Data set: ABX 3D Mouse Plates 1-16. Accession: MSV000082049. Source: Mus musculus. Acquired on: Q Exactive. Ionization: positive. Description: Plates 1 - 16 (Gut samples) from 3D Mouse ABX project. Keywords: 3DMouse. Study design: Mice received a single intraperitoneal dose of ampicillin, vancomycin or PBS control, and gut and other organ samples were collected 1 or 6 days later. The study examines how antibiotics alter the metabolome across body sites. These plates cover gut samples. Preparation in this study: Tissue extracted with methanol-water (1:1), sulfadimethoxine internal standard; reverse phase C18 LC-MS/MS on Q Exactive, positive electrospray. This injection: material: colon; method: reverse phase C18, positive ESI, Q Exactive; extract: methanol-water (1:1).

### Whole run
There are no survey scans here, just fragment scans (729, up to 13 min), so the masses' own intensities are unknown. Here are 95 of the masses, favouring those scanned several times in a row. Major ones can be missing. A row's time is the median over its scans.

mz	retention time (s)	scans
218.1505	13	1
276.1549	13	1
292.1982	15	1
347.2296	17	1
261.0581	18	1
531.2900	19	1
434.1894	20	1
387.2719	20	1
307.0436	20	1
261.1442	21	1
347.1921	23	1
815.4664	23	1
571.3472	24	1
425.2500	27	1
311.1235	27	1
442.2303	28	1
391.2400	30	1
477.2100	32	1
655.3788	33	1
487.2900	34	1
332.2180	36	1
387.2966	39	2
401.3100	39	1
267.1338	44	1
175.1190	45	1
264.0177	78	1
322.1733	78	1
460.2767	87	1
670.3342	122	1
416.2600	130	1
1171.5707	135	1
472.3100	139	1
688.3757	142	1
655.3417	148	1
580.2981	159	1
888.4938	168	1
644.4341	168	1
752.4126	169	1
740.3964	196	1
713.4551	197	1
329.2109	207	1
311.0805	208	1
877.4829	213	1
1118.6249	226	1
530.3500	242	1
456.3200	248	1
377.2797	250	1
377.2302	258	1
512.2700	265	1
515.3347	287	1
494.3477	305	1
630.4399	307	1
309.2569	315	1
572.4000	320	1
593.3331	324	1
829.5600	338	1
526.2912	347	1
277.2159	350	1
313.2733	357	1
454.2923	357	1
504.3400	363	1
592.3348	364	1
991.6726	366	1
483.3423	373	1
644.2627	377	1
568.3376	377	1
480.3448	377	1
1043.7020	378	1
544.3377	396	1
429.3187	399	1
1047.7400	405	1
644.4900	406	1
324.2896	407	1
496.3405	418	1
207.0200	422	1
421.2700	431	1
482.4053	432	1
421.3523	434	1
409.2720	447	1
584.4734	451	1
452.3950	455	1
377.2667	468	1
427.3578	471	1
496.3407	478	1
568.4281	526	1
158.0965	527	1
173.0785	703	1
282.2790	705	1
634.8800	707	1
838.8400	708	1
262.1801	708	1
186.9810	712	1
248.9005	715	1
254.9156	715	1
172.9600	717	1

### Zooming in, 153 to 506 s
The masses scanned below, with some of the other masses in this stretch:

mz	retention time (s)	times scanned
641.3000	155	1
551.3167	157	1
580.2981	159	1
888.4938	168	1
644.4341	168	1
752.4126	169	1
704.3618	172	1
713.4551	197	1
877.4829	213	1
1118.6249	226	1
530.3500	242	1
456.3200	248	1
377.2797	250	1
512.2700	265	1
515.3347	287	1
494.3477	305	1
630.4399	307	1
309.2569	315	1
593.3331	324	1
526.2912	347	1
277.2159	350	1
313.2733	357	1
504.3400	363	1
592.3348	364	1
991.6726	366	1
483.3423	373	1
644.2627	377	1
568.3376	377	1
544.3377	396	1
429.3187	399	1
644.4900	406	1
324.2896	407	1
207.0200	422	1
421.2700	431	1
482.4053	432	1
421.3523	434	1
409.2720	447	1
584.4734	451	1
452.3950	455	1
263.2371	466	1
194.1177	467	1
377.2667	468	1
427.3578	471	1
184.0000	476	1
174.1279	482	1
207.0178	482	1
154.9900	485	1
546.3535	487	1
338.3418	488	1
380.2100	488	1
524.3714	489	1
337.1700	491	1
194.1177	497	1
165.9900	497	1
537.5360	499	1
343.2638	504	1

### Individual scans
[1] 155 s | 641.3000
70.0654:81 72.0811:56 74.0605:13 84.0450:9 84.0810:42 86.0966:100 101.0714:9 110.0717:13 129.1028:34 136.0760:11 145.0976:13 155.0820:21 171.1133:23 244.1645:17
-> Tentative composition C25H49N6O9S2+. This ion alone may not settle the call. Confidence 0.77.
Peak assignments:
- 171.1133 = C8H15N2O2+
- 155.0820 = C7H11N2O2+
- 145.0976 = C6H13N2O2+
- 136.0760 = C8H10NO+
- 129.1028 = C6H13N2O+
- 110.0717 = C5H8N3+
- 101.0714 = C4H9N2O+
- 86.0966 = C5H12N+
- 84.0810 = C5H10N+
- 84.0450 = C4H6NO+
- 74.0605 = C3H8NO+
- 72.0811 = C4H10N+
- 70.0654 = C4H8N+

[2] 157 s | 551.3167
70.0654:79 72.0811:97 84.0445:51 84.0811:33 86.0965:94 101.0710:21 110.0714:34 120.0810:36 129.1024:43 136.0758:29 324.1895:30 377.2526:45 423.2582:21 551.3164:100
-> Likely formula C24H44N6O7 ([M+Na]+, ion C24H44N6NaO7+). This ion alone may not settle the call. Confidence 0.82.
Peak assignments:
- 551.3164 = C24H44N6NaO7+ (precursor)
- 136.0758 = C8H10NO+
- 129.1024 = C6H13N2O+
- 120.0810 = C8H10N+
- 110.0714 = C5H8N3+
- 101.0710 = C4H9N2O+
- 86.0965 = C5H12N+
- 84.0811 = C5H10N+
- 84.0445 = C4H6NO+
- 72.0811 = C4H10N+
- 70.0654 = C4H8N+

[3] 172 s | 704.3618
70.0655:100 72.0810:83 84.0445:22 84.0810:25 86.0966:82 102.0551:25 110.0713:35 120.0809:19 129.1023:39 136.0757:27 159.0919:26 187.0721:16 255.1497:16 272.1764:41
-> Likely formula C33H49N7O10 ([M+H]+, ion C33H50N7O10+). A better scan would help confirm this. Confidence 0.84.
Peak assignments:
- 272.1764 = C16H22N3O+
- 255.1497 = C16H19N2O+
- 159.0919 = C10H11N2+
- 136.0757 = C8H10NO+
- 129.1023 = C6H13N2O+
- 120.0809 = C8H10N+
- 110.0713 = C5H8N3+
- 102.0551 = C4H8NO2+
- 86.0966 = C5H12N+
- 84.0810 = C5H10N+
- 84.0445 = C4H6NO+
- 72.0810 = C4H10N+
- 70.0655 = C4H8N+

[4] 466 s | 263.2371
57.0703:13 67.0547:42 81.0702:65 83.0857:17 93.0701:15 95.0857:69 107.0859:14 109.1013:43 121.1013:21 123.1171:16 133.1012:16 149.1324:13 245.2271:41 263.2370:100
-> Ion formula C18H31O+; adduct and structure open. Confidence 1.00. Class: Fatty Acyls.
Peak assignments:
- 263.2370 = C18H31O+ (precursor)
- 245.2271 = C18H29+
- 149.1324 = C11H17+
- 133.1012 = C10H13+
- 123.1171 = C9H15+
- 121.1013 = C9H13+
- 109.1013 = C8H13+
- 107.0859 = C8H11+
- 95.0857 = C7H11+
- 93.0701 = C7H9+
- 83.0857 = C6H11+
- 81.0702 = C6H9+
- 67.0547 = C5H7+
- 57.0703 = C4H9+

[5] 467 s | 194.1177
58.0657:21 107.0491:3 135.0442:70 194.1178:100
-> [M]+ of C11H16NO2; best candidate, uncertain: (4-carboxyphenyl)methyl-trimethylazanium, C[N+](C)(C)Cc1ccc(C(=O)O)cc1. Confidence 0.58.
Peak assignments:
- 194.1178 = C11H16NO2+ (precursor)
- 135.0442 = C8H7O2+
- 107.0491 = C7H7O+
- 58.0657 = C3H8N+
Ranked candidates for C11H16NO2 [M]+:
- 58% (4-carboxyphenyl)methyl-trimethylazanium, C[N+](C)(C)Cc1ccc(C(=O)O)cc1
- 6% (3-carboxyphenyl)methyl-trimethylazanium, C[N+](C)(C)Cc1cccc(C(=O)O)c1
- 36% other

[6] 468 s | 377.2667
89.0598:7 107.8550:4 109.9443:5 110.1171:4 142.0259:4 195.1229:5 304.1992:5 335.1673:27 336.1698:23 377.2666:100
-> Ion formula C21H38NaO4+; adduct and structure open. This ion alone may not settle the call.

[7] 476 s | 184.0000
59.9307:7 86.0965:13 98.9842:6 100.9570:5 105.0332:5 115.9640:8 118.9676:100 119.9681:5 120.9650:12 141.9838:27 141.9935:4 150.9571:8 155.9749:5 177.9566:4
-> Likely inorganic or metal-containing ion. Confidence 0.80.

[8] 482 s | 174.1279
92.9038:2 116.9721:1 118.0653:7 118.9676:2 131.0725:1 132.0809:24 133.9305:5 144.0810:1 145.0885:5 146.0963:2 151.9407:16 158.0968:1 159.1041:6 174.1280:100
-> Likely 2,2,4-Trimethyl-1,2-dihydroquinoline, CC1=CC(C)(C)Nc2ccccc21 (C12H15N, [M+H]+). Confidence 0.80.
Peak assignments:
- 174.1280 = C12H16N+ (precursor)
- 159.1041 = C11H13N+•
- 158.0968 = C11H12N+
- 146.0963 = C10H12N+
- 145.0885 = C10H11N+•
- 144.0810 = C10H10N+
- 132.0809 = C9H10N+
- 118.0653 = C8H8N+
Ranked candidates for C12H15N [M+H]+:
- 80% 2,2,4-Trimethyl-1,2-dihydroquinoline, CC1=CC(C)(C)Nc2ccccc21
- 20% other

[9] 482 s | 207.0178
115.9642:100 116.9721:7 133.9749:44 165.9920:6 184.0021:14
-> Likely inorganic or metal-containing ion. Confidence 0.80.

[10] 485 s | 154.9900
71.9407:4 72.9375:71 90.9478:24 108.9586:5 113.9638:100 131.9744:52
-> Likely inorganic or metal-containing ion. Confidence 0.80.

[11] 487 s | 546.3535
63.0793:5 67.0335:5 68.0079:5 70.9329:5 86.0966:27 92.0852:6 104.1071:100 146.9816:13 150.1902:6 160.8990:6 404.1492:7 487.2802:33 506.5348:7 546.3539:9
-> Tentatively the lipid LPC 18:0 (C26H54NO7P, [M+Na]+). Confidence 0.60.
Peak assignments:
- 546.3539 = C26H54NNaO7P+ (precursor)
- 487.2802 = C23H45NaO7P+
- 146.9816 = C2H5NaO4P+
- 104.1071 = C5H14NO+
- 86.0966 = C5H12N+

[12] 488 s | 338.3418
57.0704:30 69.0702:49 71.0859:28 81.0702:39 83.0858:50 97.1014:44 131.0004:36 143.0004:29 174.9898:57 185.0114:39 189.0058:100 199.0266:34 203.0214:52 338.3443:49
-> Ion formula C22H44NO+; adduct and structure open.

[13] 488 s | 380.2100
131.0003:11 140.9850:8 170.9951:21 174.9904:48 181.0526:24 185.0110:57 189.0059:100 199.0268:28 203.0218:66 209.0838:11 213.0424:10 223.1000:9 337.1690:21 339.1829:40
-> Likely metal adduct ion. Confidence 0.87.

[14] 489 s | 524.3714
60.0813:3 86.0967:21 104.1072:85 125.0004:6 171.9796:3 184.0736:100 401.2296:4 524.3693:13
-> Comes out with scan 11, and together they fit one molecule, C26H54NO7P, as [M+Na]+ there and [M+H]+ here. Level 3: LPC 18:0 | C26H54NO7P | [M+H]+.
Peak assignments:
- 524.3693 = C26H55NO7P+ (precursor)
- 184.0736 = C5H15NO4P+
- 125.0004 = C2H6O4P+
- 104.1072 = C5H14NO+
- 86.0967 = C5H12N+

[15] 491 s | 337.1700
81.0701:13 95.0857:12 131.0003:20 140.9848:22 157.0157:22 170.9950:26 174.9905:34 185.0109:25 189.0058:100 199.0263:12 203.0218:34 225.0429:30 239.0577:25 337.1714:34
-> Low-mass fragments fit 95.0857 C7H11+, 81.0701 C6H9+.

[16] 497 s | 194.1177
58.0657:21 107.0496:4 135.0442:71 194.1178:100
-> [M]+ of C11H16NO2; best candidate, uncertain: (4-carboxyphenyl)methyl-trimethylazanium, C[N+](C)(C)Cc1ccc(C(=O)O)cc1. Confidence 0.58.
Peak assignments:
- 194.1178 = C11H16NO2+ (precursor)
- 135.0442 = C8H7O2+
- 107.0496 = C7H7O+
- 58.0657 = C3H8N+
Ranked candidates for C11H16NO2 [M]+:
- 58% (4-carboxyphenyl)methyl-trimethylazanium, C[N+](C)(C)Cc1ccc(C(=O)O)cc1
- 6% (3-carboxyphenyl)methyl-trimethylazanium, C[N+](C)(C)Cc1cccc(C(=O)O)c1
- 36% other

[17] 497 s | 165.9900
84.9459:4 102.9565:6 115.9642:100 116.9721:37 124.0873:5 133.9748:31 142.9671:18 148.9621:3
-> Likely inorganic or metal-containing ion. Confidence 0.80.

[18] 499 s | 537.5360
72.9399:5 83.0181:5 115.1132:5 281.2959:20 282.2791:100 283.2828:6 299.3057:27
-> [M+H]+ of C34H68N2O2; a weak lead is N-[2-(hexadecanoylamino)ethyl]hexadecanamide, CCCCCCCCCCCCCCCC(=O)NCCNC(=O)CCCCCCCCCCCCCCC or something close to it. Confidence 0.51.
Peak assignments:
- 299.3057 = C18H39N2O+
- 282.2791 = C18H36NO+
- 281.2959 = C18H37N2+
Ranked candidates for C34H68N2O2 [M+H]+:
- 39% N-[2-(hexadecanoylamino)ethyl]hexadecanamide, CCCCCCCCCCCCCCCC(=O)NCCNC(=O)CCCCCCCCCCCCCCC
- 61% other

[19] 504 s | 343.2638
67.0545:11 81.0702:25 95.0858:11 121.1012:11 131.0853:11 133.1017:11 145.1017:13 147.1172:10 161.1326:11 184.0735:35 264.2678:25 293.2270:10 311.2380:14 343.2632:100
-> Mass differences fit CH4O to 311.2380. Low-mass fragments fit 161.1326 C12H17+, 147.1172 C11H15+, 145.1017 C11H13+, 133.1017 C10H13+, 131.0853 C10H11+, 121.1012 C9H13+, 95.0858 C7H11+, 81.0702 C6H9+, 67.0545 C5H7+.

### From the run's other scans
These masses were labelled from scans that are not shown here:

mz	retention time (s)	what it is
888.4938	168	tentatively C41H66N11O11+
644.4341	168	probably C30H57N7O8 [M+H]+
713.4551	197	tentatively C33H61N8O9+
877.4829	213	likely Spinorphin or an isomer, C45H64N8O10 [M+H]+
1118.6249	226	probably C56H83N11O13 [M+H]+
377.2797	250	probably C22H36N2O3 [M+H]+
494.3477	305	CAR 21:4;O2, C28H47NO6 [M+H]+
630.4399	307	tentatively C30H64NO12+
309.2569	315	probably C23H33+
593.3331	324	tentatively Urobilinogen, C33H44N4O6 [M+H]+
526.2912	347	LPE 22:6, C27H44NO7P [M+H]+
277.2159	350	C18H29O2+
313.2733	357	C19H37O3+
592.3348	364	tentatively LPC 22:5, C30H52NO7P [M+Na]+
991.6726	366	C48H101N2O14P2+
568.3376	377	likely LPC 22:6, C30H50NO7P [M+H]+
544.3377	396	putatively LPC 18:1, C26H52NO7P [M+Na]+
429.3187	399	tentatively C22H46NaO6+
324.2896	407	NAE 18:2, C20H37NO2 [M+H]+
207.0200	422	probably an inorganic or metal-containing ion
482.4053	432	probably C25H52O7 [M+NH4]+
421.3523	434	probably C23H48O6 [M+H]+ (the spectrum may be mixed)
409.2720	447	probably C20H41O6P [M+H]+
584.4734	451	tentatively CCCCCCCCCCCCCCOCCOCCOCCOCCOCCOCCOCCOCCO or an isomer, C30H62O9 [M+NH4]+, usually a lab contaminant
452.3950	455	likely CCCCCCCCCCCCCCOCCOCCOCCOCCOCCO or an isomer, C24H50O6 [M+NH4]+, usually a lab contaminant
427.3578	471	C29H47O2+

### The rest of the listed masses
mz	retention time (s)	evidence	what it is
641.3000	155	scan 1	tentatively C25H49N6O9S2+
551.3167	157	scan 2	probably C24H44N6O7 [M+Na]+
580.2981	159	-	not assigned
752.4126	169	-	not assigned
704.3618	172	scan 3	probably C33H49N7O10 [M+H]+
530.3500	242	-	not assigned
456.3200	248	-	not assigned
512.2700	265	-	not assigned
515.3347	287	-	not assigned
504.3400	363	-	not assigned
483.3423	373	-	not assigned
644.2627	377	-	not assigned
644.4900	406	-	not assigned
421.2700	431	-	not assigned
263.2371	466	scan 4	C18H31O+
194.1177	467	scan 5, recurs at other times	tentatively (4-carboxyphenyl)methyl-trimethylazanium, C11H16NO2 [M]+, usually a lab contaminant (perhaps background, or a peak's tail)
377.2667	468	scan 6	probably C21H38NaO4+
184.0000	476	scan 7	probably an inorganic or metal-containing ion
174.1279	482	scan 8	likely 2,2,4-Trimethyl-1,2-dihydroquinoline, C12H15N [M+H]+, usually a lab contaminant
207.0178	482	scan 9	probably an inorganic or metal-containing ion
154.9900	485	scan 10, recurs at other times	probably an inorganic or metal-containing ion (perhaps background, or a peak's tail)
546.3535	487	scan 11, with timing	probably [M+Na]+ of the molecule that gives 524.3714 (LPC 18:0)
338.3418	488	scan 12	probably C22H44NO+
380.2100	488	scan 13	probably a metal adduct ion
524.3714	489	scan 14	LPC 18:0, C26H54NO7P [M+H]+
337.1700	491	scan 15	not assigned
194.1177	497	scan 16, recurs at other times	tentatively (4-carboxyphenyl)methyl-trimethylazanium, C11H16NO2 [M]+, usually a lab contaminant (perhaps background, or a peak's tail)
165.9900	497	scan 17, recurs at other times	probably an inorganic or metal-containing ion (perhaps background, or a peak's tail)
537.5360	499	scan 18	tentatively N-[2-(hexadecanoylamino)ethyl]hexadecanamide or an isomer, C34H68N2O2 [M+H]+, usually a lab contaminant
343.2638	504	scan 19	not assigned

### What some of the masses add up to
- At 489 s, 2 masses probably come from one molecule, LPC 18:0 (C26H54NO7P): 524.3714 [M+H]+ and 546.3535 [M+Na]+.